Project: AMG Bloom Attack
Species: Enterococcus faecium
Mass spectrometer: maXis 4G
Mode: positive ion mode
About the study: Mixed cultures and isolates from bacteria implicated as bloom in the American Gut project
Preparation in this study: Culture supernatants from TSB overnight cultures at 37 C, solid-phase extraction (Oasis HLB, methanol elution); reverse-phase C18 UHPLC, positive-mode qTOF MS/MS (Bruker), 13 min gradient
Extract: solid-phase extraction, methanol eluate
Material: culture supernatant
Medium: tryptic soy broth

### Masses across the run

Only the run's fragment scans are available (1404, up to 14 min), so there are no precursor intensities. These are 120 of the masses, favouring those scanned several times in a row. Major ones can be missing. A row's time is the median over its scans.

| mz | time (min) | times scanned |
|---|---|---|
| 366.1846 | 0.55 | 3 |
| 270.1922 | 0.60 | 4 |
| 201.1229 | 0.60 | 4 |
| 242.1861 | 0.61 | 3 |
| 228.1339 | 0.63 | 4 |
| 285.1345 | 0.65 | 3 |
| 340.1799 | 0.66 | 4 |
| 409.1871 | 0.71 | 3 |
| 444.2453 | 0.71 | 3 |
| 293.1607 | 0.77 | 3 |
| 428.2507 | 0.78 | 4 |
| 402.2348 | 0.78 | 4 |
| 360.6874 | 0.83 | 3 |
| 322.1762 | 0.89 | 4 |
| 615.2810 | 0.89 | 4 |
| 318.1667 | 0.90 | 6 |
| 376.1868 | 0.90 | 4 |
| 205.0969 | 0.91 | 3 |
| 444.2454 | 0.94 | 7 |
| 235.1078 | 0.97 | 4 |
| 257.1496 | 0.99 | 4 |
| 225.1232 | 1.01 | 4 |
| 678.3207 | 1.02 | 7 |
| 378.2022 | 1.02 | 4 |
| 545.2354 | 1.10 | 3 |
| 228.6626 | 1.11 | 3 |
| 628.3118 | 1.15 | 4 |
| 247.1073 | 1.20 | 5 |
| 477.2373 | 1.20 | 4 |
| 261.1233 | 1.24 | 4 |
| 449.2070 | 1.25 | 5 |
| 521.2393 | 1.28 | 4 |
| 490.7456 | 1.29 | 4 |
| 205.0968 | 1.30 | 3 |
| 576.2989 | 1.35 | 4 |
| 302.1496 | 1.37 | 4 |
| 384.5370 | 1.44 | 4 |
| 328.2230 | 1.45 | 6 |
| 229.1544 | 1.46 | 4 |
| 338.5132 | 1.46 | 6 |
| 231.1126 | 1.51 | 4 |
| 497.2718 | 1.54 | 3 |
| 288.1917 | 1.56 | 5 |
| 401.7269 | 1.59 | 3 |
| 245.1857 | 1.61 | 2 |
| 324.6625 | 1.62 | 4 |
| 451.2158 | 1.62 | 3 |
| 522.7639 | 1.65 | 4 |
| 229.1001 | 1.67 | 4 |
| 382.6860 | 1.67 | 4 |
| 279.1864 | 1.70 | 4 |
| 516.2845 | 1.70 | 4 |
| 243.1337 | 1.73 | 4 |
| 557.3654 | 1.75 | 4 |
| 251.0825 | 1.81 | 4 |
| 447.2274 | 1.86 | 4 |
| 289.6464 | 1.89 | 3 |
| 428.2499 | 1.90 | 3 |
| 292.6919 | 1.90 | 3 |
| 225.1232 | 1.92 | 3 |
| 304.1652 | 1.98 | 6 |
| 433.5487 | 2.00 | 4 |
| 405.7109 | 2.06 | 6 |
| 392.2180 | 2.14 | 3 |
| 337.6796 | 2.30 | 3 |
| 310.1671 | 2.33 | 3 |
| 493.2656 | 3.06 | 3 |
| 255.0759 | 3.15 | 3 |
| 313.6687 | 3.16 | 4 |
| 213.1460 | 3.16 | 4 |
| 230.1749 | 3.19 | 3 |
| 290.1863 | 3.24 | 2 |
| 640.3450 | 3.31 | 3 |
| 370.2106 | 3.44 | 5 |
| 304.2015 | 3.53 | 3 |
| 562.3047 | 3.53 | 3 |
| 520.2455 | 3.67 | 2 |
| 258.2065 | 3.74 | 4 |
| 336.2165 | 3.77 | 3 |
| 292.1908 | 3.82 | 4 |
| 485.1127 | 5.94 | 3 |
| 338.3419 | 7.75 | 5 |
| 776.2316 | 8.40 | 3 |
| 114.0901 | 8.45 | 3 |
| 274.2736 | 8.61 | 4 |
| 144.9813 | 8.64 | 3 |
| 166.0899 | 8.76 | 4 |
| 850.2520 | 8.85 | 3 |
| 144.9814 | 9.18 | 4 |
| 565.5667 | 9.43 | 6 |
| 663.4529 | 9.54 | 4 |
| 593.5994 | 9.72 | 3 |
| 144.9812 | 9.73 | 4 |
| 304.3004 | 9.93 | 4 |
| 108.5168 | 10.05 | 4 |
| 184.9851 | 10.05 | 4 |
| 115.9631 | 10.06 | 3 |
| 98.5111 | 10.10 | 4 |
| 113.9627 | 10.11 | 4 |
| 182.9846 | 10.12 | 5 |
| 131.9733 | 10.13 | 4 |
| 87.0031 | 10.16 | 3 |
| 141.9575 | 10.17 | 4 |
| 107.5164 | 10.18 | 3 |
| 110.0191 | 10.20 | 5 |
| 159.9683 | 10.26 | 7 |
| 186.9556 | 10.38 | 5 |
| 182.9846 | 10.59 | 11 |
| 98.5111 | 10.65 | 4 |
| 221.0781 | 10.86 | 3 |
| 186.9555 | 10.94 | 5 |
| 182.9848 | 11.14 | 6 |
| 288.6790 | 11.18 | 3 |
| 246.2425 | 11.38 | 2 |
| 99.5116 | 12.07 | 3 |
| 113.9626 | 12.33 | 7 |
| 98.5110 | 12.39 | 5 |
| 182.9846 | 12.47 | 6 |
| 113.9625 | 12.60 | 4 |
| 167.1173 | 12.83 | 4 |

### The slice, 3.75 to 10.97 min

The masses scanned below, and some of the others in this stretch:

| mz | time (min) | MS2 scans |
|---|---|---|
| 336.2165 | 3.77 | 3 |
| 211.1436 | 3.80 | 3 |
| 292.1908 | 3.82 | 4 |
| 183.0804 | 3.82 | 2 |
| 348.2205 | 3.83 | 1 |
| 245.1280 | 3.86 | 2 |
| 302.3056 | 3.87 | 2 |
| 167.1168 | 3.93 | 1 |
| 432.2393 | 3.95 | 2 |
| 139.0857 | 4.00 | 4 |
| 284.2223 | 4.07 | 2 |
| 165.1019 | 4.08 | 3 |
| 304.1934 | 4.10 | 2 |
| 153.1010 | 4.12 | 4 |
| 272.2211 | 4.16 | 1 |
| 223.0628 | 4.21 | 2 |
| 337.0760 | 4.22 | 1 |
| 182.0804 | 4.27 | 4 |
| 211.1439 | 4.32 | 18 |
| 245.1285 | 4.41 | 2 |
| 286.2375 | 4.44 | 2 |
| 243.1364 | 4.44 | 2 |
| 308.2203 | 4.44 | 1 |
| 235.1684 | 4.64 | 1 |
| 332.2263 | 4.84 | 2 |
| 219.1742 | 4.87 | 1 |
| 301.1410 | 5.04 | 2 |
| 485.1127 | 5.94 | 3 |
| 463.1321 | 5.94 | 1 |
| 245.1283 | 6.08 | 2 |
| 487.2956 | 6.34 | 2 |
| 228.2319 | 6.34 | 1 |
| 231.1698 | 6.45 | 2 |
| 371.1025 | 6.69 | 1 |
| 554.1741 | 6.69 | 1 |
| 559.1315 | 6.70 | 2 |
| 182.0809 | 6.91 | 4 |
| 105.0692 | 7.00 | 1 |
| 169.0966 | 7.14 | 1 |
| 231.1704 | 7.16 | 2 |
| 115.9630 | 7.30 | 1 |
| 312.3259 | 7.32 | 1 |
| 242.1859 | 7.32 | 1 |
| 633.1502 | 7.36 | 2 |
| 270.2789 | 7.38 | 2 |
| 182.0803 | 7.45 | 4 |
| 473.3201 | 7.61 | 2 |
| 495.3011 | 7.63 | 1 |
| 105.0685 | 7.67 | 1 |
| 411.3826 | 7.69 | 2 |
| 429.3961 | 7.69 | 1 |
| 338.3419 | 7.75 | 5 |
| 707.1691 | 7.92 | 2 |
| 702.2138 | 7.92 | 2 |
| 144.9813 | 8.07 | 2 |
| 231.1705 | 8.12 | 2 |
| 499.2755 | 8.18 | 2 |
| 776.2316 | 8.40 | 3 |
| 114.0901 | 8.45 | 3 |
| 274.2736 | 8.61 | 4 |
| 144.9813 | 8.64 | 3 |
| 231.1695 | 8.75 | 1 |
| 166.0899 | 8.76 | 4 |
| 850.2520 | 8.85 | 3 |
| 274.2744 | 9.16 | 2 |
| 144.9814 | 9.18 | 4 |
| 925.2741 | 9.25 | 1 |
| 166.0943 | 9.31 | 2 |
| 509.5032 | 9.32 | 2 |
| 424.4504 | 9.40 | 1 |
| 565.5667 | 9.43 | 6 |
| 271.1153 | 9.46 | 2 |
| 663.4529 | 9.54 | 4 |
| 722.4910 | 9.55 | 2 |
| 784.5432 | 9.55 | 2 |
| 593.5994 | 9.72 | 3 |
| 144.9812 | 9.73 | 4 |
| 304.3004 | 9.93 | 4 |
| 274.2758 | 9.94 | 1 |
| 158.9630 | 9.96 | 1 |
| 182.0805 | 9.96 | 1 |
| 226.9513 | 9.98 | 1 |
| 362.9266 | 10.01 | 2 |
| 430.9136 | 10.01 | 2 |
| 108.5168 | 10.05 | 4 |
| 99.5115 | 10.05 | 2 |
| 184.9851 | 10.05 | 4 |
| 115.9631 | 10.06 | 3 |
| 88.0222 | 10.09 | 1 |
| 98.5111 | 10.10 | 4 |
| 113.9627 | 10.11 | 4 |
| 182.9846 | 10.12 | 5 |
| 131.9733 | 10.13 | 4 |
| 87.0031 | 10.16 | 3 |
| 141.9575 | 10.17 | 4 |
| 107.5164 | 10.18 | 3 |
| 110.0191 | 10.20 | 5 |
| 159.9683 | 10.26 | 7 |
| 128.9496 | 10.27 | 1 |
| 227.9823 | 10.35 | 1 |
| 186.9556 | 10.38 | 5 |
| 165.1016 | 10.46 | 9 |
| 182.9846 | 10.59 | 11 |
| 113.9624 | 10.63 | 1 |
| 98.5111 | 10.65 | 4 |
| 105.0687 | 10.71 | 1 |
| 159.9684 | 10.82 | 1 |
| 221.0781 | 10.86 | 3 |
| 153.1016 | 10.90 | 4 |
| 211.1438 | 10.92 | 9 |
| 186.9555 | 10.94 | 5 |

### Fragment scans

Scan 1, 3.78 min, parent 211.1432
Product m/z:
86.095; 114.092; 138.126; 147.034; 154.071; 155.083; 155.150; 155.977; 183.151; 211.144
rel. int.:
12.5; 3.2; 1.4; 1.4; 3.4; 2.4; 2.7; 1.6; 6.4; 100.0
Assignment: Fragment formulas: 138.126 C9H16N+, 86.095 C5H12N+. Tentatively Cyclo(proline-leucine), CC(C)CC1NC(=O)C2CCCN2C1=O or a related isomer (C11H18N2O2, [M+H]+).

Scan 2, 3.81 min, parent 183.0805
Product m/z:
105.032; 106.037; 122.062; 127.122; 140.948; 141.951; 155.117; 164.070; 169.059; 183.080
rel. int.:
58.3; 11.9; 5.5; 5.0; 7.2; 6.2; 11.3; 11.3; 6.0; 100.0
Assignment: [M+H]+ of C13H10O; best candidate, uncertain: Benzophenone, O=C(c1ccccc1)c1ccccc1. Likely class: Benzene and substituted derivatives.
Structure candidates for C13H10O [M+H]+, most likely first: Benzophenone, O=C(c1ccccc1)c1ccccc1: 57%; something else: 43%

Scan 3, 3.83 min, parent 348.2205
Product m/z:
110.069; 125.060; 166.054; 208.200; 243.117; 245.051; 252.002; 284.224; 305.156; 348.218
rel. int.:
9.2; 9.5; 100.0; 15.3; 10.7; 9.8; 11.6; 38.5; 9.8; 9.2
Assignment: Ion C17H34NO4S+, likely [M+H]+ of C17H33NO4S; structure open. This scan alone may not settle the call.

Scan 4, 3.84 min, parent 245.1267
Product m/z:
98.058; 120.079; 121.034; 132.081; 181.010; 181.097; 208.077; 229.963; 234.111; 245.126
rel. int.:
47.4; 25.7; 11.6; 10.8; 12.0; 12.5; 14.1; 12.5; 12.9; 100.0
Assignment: Ion formula C14H17N2O2+; adduct and structure open. This scan alone may not settle the call.

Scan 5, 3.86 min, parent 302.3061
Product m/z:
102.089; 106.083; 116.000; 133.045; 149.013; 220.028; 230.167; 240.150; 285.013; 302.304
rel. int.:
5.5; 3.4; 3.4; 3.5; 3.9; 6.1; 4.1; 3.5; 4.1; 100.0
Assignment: Tentative composition C18H40NO2+.

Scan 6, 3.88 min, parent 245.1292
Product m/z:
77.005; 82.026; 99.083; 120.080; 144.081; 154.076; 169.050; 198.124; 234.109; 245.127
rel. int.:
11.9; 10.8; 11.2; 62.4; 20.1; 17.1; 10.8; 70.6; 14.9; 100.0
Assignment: Assigned product ions: 144.081 C10H10N+, 120.080 C8H10N+. Tentative composition C14H17N2O2+.

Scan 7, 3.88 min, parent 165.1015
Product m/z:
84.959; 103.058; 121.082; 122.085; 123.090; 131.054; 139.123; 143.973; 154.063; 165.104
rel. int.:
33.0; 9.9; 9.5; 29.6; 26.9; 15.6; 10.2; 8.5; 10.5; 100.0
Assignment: Precursor loses C2H2O to 123.090.

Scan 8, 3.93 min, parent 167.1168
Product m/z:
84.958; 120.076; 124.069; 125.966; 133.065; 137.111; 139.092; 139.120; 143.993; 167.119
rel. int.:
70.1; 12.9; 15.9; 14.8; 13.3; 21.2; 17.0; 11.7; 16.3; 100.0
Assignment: Precursor loses CO to 139.120.

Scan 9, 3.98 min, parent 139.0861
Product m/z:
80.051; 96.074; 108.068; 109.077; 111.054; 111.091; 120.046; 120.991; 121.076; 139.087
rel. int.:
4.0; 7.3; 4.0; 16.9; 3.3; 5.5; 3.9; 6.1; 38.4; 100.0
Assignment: Precursor loses H2O to 121.076, CO to 111.091. By mass alone: 109.077 C6H9N2+, 80.051 C5H6N+.

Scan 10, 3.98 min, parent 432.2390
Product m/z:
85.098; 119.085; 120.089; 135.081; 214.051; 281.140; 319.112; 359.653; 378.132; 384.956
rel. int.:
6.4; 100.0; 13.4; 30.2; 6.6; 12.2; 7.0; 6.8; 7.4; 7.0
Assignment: Ion formula C24H34NO6+; adduct and structure open. This scan alone may not settle the call.

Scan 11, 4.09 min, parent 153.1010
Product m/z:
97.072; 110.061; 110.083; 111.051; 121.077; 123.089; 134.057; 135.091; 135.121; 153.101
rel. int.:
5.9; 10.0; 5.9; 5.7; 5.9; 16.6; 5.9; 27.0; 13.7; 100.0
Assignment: Ion formula C8H13N2O+; adduct and structure open. This scan alone may not settle the call.

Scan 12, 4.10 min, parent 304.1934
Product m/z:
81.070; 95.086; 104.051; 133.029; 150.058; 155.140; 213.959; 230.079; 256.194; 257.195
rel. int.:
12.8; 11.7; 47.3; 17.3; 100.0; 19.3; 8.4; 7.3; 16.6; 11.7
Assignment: [M+H]+ of C15H29NO3S; probably 2-(decanoylamino)-4-methylsulfanylbutanoic acid, CCCCCCCCCC(=O)NC(CCSC)C(=O)O or a near isomer. Likely class: Carboxylic acids and derivatives.
Structure candidates for C15H29NO3S [M+H]+, most likely first: 2-(decanoylamino)-4-methylsulfanylbutanoic acid, CCCCCCCCCC(=O)NC(CCSC)C(=O)O: 43%; something else: 57%

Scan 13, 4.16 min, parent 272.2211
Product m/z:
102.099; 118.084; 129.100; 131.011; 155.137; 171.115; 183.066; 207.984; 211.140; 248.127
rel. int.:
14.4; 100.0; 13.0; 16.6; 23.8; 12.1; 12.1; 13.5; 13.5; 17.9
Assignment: Ion formula C15H30NO3+; adduct and structure open. This scan alone may not settle the call. Much of the strong signal is not assigned to this ion.

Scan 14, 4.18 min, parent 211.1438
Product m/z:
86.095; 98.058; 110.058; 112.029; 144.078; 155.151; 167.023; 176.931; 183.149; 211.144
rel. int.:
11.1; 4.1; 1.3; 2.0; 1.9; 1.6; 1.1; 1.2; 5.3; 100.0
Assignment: Assigned ions: 183.149 C10H19N2O+, 86.095 C5H12N+. Tentative composition C11H19N2O2+. Likely class: Carboxylic acids and derivatives.
Structure candidates for C11H18N2O2 [M+H]+, most likely first: Cyclo(proline-leucine), CC(C)CC1NC(=O)C2CCCN2C1=O: 6%; CCCCC1NC(=O)C2CCCN2C1=O: 5%; something else: 89%

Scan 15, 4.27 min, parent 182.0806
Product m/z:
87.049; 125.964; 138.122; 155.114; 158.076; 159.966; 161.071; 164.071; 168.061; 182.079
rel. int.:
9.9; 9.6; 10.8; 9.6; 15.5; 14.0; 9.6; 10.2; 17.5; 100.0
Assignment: Tentative composition C9H12NO3+. This scan alone may not settle the call.

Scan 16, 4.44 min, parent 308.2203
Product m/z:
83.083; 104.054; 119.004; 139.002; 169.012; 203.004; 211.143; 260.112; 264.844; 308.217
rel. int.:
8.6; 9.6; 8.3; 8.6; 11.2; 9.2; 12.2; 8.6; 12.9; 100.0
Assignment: Ion formula C16H31NNaO3+; adduct and structure open. This ion alone may not settle the call.

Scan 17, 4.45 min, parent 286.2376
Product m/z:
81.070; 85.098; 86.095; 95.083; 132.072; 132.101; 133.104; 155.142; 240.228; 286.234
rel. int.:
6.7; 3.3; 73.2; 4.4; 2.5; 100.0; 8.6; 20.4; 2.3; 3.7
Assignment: Fragments: 155.142 C10H19O+, 132.101 C6H14NO2+, 86.095 C5H12N+. Tentatively 2-(decanoylamino)hexanoic acid, CCCCCCCCCC(=O)NC(CCCC)C(=O)O or a related isomer (C16H31NO3, [M+H]+). Likely class: Carboxylic acids and derivatives.

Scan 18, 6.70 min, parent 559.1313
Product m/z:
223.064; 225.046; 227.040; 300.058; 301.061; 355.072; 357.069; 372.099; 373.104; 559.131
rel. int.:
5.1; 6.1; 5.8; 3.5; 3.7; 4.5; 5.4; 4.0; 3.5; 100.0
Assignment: No annotation.

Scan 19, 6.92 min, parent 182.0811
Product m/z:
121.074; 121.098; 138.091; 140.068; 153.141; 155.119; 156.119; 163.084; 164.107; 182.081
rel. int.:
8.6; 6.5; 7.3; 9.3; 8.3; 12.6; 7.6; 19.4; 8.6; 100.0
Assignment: Fragment formulas: 140.068 C7H10NO2+, 138.091 C8H12NO+. Tentative composition C9H12NO3+.

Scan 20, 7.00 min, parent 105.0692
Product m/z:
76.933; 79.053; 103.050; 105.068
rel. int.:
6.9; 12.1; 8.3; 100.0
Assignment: Ion formula C8H9+; adduct and structure open.

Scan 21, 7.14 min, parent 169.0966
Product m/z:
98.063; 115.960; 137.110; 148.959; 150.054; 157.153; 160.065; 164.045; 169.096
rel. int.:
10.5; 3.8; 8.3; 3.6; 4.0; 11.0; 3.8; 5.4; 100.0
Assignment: Tentative composition C8H13N2O2+. This scan alone may not settle the call.

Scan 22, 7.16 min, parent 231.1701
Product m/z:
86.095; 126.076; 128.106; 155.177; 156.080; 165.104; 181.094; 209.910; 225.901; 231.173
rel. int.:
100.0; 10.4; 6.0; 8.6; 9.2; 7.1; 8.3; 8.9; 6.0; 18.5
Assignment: Fragments: 128.106 C7H14NO+, 86.095 C5H12N+. Ion C11H23N2O3+, likely [M+H]+ of C11H22N2O3; structure open. Likely class: Carboxylic acids and derivatives.

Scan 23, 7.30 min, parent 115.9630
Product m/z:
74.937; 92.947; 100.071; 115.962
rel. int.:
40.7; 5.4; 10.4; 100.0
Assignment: Likely inorganic or metal-containing ion. This scan alone may not settle the call.

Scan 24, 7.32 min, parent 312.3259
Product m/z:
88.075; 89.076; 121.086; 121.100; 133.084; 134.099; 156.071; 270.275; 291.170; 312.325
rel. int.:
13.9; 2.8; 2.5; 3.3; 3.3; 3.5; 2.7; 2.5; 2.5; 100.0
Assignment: Fragment formulas: 121.100 C9H13+, 88.075 C4H10NO+. Tentative composition C20H42NO+.

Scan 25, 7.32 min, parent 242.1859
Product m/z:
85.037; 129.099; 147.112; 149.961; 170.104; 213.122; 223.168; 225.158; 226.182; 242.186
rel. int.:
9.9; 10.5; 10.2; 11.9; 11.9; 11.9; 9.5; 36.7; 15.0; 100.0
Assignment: Ion C12H24N3O2+, likely [M+H]+ of C12H23N3O2; structure open. This scan alone may not settle the call.

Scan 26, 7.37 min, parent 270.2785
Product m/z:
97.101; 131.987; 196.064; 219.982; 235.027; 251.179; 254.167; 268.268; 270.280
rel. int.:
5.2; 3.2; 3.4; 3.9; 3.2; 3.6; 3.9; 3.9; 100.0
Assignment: Ion formula C17H36NO+; adduct and structure open. This scan alone may not settle the call.

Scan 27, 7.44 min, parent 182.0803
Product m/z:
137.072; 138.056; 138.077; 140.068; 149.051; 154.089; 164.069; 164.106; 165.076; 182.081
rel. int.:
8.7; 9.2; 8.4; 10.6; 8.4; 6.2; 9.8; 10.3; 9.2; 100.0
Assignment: Tentative composition C9H12NO3+. This scan alone may not settle the call.

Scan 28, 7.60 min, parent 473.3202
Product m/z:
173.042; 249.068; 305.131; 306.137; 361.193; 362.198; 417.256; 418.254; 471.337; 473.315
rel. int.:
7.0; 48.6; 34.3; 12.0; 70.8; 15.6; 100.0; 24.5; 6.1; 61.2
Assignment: Fragments: 417.256 C25H38O3P+, 361.193 C21H30O3P+, 305.131 C17H22O3P+. Ion C29H46O3P+, likely [M+H]+ of C29H45O3P; structure open. Likely class: Benzene and substituted derivatives.
Structure candidates for C29H45O3P [M+H]+, most likely first: CC(C)(C)c1ccc(OP(C)(=O)Oc2ccc(C(C)(C)C)cc2C(C)(C)C)c(C(C)(C)C)c1: 25%; bis(2,4-ditert-butylphenyl) methyl phosphite, COP(Oc1ccc(C(C)(C)C)cc1C(C)(C)C)Oc1ccc(C(C)(C)C)cc1C(C)(C)C: 14%; Cc1cc(C(C)(C)C)c(OP(O)Oc2ccc(C(C)(C)C)cc2C(C)(C)C)c(C(C)(C)C)c1: 11%; something else: 50%

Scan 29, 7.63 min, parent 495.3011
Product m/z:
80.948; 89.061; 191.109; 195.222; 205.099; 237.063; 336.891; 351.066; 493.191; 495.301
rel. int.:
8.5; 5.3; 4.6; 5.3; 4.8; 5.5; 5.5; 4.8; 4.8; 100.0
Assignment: Appears at about the same time as scan 28, and the two masses fit one molecule, C29H45O3P, as [M+H]+ there and [M+Na]+ here. The ion is then C29H45NaO3P+.

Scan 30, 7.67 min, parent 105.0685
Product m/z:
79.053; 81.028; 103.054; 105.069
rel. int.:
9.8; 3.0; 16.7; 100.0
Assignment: Ion formula C8H9+; adduct and structure open.

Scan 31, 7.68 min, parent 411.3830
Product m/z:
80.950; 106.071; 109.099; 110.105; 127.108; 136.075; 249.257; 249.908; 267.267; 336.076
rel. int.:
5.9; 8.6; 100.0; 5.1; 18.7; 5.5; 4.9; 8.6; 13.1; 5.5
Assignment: Ion C26H51O3+, likely [M+H]+ of C26H50O3; structure open. This scan alone may not settle the call.
Structure candidates for C26H50O3 [M+H]+, most likely first: 4-(oxolan-2-yl)butan-2-yl octadecanoate, CCCCCCCCCCCCCCCCCC(=O)OC(C)CCC1CCCO1: 24%; octyl (Z,12R)-12-hydroxyoctadec-9-enoate, CCCCCCCCOC(=O)CCCCCCCC=CCC(O)CCCCCC: 9%; something else: 67%

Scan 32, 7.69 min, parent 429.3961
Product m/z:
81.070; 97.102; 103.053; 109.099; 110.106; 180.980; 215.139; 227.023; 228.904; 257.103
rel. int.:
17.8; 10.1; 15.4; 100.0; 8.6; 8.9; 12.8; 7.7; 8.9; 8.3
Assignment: Formula candidates: C26H53O4+ 0.51. The first would be C26H52O4 as [M+H]+. Assuming C26H53O4+: fragments: 109.099 C8H13+, 103.053 C8H7+, 97.102 C7H13+, 81.070 C6H9+.

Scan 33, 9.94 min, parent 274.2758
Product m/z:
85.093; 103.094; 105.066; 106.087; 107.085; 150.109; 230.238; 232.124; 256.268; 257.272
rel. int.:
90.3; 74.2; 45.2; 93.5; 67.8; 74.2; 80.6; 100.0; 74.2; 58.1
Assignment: Ion formula C16H36NO2+; adduct and structure open. This scan alone may not settle the call.

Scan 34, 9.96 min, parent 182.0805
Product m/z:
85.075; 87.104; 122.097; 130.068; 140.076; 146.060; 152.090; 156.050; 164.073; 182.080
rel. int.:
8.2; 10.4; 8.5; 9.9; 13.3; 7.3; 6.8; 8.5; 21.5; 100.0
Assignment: Tentative composition C9H12NO3+. This scan alone may not settle the call.

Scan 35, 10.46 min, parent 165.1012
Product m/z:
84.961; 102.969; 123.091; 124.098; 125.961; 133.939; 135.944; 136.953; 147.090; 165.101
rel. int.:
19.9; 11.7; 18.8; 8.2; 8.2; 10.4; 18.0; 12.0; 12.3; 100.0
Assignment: Tentative composition C9H13N2O+. This scan alone may not settle the call.

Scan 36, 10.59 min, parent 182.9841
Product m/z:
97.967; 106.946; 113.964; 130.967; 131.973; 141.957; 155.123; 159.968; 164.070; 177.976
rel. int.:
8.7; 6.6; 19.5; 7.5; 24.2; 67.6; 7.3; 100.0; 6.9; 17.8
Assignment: Likely inorganic or metal-containing ion.

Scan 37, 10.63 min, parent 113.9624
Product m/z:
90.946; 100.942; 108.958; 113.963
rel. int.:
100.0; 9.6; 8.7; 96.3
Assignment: Probably not a sample metabolite as such: iron adduct ion, FeC2H4NO+. This scan alone may not settle the call.

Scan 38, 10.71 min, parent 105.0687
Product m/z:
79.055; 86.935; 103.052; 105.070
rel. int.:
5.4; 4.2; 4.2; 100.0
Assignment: Ion formula C8H9+; adduct and structure open.

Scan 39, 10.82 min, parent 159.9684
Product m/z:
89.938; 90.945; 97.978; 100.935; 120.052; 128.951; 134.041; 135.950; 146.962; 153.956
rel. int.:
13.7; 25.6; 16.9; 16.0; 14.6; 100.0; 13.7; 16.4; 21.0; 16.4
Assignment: Likely inorganic or metal-containing ion. This scan alone may not settle the call.

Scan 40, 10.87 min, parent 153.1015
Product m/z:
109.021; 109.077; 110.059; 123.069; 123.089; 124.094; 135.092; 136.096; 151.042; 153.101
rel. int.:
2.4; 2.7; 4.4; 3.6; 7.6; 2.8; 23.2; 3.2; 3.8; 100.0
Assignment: Peaks explained: 135.092 C8H11N2+, 123.089 C7H11N2+, 110.059 C6H8NO+. Ion C8H13N2O+, likely [M+H]+ of C8H12N2O; structure open.

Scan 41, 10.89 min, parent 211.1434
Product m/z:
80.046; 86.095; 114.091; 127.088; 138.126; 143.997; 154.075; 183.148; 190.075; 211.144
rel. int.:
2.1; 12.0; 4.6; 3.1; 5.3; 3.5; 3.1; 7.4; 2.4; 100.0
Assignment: Fragment formulas: 183.148 C10H19N2O+, 138.126 C9H16N+, 86.095 C5H12N+. Tentatively Cyclo(proline-leucine), CC(C)CC1NC(=O)C2CCCN2C1=O or a related isomer (C11H18N2O2, [M+H]+).

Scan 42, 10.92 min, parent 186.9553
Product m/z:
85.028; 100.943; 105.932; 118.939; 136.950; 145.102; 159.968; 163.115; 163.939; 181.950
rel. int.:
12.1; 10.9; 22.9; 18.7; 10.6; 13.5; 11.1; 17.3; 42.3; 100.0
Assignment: Tentative composition C4H5Cl2O4+. This scan alone may not settle the call. Much of the strong signal is not assigned to this ion.

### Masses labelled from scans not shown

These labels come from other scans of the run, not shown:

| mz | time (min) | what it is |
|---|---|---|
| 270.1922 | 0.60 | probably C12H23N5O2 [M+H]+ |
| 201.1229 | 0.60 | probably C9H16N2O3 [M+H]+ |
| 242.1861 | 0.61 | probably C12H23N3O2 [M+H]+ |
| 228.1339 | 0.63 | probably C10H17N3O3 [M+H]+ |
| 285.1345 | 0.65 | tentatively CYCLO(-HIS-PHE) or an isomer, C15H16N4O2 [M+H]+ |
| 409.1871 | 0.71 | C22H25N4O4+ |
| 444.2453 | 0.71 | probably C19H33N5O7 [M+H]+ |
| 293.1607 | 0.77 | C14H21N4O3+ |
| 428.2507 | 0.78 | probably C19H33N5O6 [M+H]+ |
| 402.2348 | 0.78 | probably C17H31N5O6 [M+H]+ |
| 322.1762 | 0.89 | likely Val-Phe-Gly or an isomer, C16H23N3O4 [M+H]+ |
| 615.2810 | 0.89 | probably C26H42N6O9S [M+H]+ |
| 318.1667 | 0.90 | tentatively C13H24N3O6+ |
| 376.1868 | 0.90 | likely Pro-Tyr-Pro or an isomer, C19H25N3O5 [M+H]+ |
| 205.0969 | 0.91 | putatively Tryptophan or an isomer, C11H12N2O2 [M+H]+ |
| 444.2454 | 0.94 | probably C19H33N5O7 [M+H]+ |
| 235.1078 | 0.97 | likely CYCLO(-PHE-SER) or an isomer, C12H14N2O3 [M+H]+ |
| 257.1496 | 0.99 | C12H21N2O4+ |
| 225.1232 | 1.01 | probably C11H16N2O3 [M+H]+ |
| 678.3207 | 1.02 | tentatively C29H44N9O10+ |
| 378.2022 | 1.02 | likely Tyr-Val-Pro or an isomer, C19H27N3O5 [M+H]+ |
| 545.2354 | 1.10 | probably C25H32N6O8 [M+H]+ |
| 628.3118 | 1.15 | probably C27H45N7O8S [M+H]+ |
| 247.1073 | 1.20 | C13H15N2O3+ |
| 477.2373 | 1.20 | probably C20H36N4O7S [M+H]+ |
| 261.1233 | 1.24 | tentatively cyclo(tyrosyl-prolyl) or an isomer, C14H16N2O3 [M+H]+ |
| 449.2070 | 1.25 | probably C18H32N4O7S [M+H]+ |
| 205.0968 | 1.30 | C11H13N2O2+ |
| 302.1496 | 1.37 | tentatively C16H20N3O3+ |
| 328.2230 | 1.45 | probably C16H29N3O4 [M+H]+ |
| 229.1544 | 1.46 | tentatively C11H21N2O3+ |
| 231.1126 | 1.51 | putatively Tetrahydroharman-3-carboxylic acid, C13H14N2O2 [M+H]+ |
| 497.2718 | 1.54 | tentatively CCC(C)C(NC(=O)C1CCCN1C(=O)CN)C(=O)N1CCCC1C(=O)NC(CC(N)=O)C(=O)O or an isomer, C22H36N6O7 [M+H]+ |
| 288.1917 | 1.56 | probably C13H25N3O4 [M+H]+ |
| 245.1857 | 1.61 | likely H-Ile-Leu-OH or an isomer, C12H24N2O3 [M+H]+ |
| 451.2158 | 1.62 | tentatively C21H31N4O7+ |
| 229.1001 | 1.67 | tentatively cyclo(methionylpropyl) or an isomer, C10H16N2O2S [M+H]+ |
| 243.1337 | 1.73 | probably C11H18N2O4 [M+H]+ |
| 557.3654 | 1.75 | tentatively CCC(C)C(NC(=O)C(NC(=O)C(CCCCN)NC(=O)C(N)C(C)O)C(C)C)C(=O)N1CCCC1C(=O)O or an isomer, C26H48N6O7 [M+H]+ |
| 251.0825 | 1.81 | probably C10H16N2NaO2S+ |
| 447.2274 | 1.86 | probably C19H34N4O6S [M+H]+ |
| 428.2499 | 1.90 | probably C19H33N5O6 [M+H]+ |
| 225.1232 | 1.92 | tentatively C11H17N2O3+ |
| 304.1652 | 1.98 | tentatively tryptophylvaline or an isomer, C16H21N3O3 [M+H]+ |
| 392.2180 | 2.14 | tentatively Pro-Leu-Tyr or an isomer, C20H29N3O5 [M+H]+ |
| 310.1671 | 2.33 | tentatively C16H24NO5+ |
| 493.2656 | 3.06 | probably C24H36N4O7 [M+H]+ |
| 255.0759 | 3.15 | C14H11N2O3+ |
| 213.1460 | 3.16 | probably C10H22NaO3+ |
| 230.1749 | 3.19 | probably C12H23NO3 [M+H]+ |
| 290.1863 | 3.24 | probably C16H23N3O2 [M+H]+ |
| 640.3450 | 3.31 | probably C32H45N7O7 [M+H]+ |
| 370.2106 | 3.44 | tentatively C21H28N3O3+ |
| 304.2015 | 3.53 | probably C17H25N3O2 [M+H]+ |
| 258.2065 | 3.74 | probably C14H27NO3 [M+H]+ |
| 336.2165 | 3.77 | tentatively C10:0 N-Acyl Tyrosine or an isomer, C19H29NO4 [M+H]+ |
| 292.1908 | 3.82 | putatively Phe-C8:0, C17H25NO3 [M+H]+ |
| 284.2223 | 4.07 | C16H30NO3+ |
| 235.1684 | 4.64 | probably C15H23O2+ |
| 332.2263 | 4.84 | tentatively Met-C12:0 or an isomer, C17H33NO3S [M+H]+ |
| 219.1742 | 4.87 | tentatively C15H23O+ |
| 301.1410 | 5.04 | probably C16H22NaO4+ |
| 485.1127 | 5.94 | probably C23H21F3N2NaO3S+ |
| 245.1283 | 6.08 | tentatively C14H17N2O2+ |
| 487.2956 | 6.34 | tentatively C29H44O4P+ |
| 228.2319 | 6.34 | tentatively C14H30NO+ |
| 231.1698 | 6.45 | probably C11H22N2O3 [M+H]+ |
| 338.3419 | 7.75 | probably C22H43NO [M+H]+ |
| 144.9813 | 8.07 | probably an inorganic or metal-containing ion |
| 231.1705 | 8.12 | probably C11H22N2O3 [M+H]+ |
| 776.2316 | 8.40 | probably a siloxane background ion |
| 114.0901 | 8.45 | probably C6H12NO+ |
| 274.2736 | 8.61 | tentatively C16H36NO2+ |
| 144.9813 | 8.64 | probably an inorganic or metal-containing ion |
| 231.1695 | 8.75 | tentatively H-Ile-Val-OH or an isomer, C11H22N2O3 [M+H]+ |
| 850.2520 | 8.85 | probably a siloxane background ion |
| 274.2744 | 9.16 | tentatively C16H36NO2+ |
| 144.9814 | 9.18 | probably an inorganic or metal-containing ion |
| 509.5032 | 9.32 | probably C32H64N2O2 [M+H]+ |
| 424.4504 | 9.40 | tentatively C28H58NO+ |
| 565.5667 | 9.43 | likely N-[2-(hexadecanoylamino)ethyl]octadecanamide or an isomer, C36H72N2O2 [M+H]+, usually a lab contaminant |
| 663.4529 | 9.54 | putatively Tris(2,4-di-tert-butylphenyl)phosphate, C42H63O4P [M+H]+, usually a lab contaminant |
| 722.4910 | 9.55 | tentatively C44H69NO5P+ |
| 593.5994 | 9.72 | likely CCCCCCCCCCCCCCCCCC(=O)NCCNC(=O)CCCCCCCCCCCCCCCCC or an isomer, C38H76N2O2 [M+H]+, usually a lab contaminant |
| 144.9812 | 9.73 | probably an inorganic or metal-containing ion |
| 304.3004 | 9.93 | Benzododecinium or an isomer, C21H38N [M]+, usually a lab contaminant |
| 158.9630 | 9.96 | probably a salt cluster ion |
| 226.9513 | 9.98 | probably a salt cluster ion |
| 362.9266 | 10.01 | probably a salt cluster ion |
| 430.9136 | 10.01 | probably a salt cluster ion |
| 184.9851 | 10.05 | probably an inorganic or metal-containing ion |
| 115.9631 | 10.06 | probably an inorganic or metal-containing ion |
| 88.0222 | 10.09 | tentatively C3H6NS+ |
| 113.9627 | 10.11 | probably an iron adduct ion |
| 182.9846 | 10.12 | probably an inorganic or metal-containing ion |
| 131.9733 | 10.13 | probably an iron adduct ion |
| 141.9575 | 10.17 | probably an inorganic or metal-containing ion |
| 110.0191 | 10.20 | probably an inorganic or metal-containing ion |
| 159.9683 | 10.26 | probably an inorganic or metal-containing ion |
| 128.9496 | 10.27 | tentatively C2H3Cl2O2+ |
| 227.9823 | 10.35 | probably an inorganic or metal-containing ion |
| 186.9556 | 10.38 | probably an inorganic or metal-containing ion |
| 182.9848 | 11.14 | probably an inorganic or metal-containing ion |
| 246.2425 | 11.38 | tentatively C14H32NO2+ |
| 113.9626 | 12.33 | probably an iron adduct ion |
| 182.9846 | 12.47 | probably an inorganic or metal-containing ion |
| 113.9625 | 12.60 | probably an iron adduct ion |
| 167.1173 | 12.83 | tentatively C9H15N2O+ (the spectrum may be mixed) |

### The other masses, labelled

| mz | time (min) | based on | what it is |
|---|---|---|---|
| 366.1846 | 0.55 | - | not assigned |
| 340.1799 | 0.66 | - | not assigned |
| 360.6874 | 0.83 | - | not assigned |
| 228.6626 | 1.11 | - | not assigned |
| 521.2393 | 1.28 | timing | probably [2M+H]+ of the molecule that gives 261.1233 (tentatively cyclo(tyrosyl-prolyl) or an isomer) |
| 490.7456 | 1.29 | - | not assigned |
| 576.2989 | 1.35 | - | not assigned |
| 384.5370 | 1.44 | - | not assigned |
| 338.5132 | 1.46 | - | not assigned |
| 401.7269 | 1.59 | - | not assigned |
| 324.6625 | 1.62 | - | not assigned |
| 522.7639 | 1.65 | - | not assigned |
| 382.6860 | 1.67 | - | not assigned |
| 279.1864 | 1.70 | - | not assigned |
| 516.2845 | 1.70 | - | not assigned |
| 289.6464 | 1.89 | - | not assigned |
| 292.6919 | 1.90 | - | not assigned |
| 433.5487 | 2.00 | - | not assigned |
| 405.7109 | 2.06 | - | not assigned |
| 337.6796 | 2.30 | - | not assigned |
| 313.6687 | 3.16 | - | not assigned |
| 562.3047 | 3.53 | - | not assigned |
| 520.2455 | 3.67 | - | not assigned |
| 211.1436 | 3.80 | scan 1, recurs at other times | tentatively Cyclo(proline-leucine) or an isomer, C11H18N2O2 [M+H]+ (perhaps background, or a peak's tail) |
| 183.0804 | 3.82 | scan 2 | tentatively Benzophenone, C13H10O [M+H]+, usually a lab contaminant |
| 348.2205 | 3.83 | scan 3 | probably C17H33NO4S [M+H]+ |
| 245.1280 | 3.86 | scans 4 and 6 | probably C14H17N2O2+ |
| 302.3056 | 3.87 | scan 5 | tentatively C18H40NO2+ |
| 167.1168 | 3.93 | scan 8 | not assigned |
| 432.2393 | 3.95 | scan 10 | probably C24H34NO6+ |
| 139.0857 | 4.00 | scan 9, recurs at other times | not assigned (perhaps background, or a peak's tail) |
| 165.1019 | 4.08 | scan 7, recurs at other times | not assigned (perhaps background, or a peak's tail) |
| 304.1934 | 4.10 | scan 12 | likely 2-(decanoylamino)-4-methylsulfanylbutanoic acid or an isomer, C15H29NO3S [M+H]+ |
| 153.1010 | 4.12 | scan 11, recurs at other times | probably C8H13N2O+ (perhaps background, or a peak's tail) |
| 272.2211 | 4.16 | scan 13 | probably C15H30NO3+ (the spectrum may be mixed) |
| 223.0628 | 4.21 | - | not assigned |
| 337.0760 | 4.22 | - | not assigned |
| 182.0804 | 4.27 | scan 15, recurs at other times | tentatively C9H12NO3+ (perhaps background, or a peak's tail) |
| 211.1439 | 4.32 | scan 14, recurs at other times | tentatively C11H19N2O2+ (perhaps background, or a peak's tail) |
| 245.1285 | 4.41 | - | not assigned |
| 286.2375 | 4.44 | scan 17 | tentatively 2-(decanoylamino)hexanoic acid or an isomer, C16H31NO3 [M+H]+ |
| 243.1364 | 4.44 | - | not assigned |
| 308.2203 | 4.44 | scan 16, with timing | probably [M+Na]+ of the molecule that gives 286.2375 (tentatively 2-(decanoylamino)hexanoic acid or an isomer) |
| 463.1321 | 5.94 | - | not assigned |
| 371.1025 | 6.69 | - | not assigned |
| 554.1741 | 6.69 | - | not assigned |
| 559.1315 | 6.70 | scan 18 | not assigned |
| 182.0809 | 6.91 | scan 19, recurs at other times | tentatively C9H12NO3+ (perhaps background, or a peak's tail) |
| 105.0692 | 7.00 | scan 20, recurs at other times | probably C8H9+ (perhaps background, or a peak's tail) |
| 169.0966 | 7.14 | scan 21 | tentatively C8H13N2O2+ |
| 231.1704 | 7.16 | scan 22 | probably C11H22N2O3 [M+H]+ |
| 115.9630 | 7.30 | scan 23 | probably an inorganic or metal-containing ion |
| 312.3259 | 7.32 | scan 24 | tentatively C20H42NO+ |
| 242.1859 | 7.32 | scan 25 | probably C12H23N3O2 [M+H]+ |
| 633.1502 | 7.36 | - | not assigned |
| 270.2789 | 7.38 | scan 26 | probably C17H36NO+ |
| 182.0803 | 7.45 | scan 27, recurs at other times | tentatively C9H12NO3+ (perhaps background, or a peak's tail) |
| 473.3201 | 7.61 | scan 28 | probably C29H45O3P [M+H]+ |
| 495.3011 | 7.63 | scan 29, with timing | probably [M+Na]+ of the molecule that gives 473.3201 (C29H45O3P) |
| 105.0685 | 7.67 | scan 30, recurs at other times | probably C8H9+ (perhaps background, or a peak's tail) |
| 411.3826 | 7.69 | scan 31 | probably C26H50O3 [M+H]+ |
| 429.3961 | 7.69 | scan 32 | not assigned |
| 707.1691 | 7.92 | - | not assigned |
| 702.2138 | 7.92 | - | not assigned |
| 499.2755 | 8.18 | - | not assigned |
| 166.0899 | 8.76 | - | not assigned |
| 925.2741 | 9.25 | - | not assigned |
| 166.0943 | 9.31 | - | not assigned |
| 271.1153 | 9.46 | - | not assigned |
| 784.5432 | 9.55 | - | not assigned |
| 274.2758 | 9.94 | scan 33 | probably C16H36NO2+ |
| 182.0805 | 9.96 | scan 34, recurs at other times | tentatively C9H12NO3+ (perhaps background, or a peak's tail) |
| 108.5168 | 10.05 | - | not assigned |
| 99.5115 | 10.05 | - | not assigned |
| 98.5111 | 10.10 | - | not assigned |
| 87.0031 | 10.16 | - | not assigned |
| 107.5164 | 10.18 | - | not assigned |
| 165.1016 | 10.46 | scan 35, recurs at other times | tentatively C9H13N2O+ (perhaps background, or a peak's tail) |
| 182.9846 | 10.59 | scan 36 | probably an inorganic or metal-containing ion |
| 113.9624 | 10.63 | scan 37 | probably an iron adduct ion |
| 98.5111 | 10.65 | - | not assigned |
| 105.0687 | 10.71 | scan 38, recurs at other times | probably C8H9+ (perhaps background, or a peak's tail) |
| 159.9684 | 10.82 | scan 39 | probably an inorganic or metal-containing ion |
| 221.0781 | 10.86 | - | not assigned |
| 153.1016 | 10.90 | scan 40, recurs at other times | probably C8H12N2O [M+H]+ (perhaps background, or a peak's tail) |
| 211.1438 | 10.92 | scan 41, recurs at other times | tentatively Cyclo(proline-leucine) or an isomer, C11H18N2O2 [M+H]+ (perhaps background, or a peak's tail) |
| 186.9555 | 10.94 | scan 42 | tentatively C4H5Cl2O4+ (the spectrum may be mixed) |
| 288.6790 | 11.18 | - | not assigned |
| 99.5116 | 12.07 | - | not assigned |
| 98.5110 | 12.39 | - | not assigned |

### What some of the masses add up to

- At 1.24 min, 2 masses probably come from one molecule, tentatively cyclo(tyrosyl-prolyl) or an isomer (C14H16N2O3): 261.1233 [M+H]+ and 521.2393 [2M+H]+.
- At 4.44 min, 2 masses probably come from one molecule, tentatively 2-(decanoylamino)hexanoic acid or an isomer (C16H31NO3): 286.2375 [M+H]+ and 308.2203 [M+Na]+.
- At 7.61 min, 2 masses probably come from one molecule, C29H45O3P: 473.3201 [M+H]+ and 495.3011 [M+Na]+.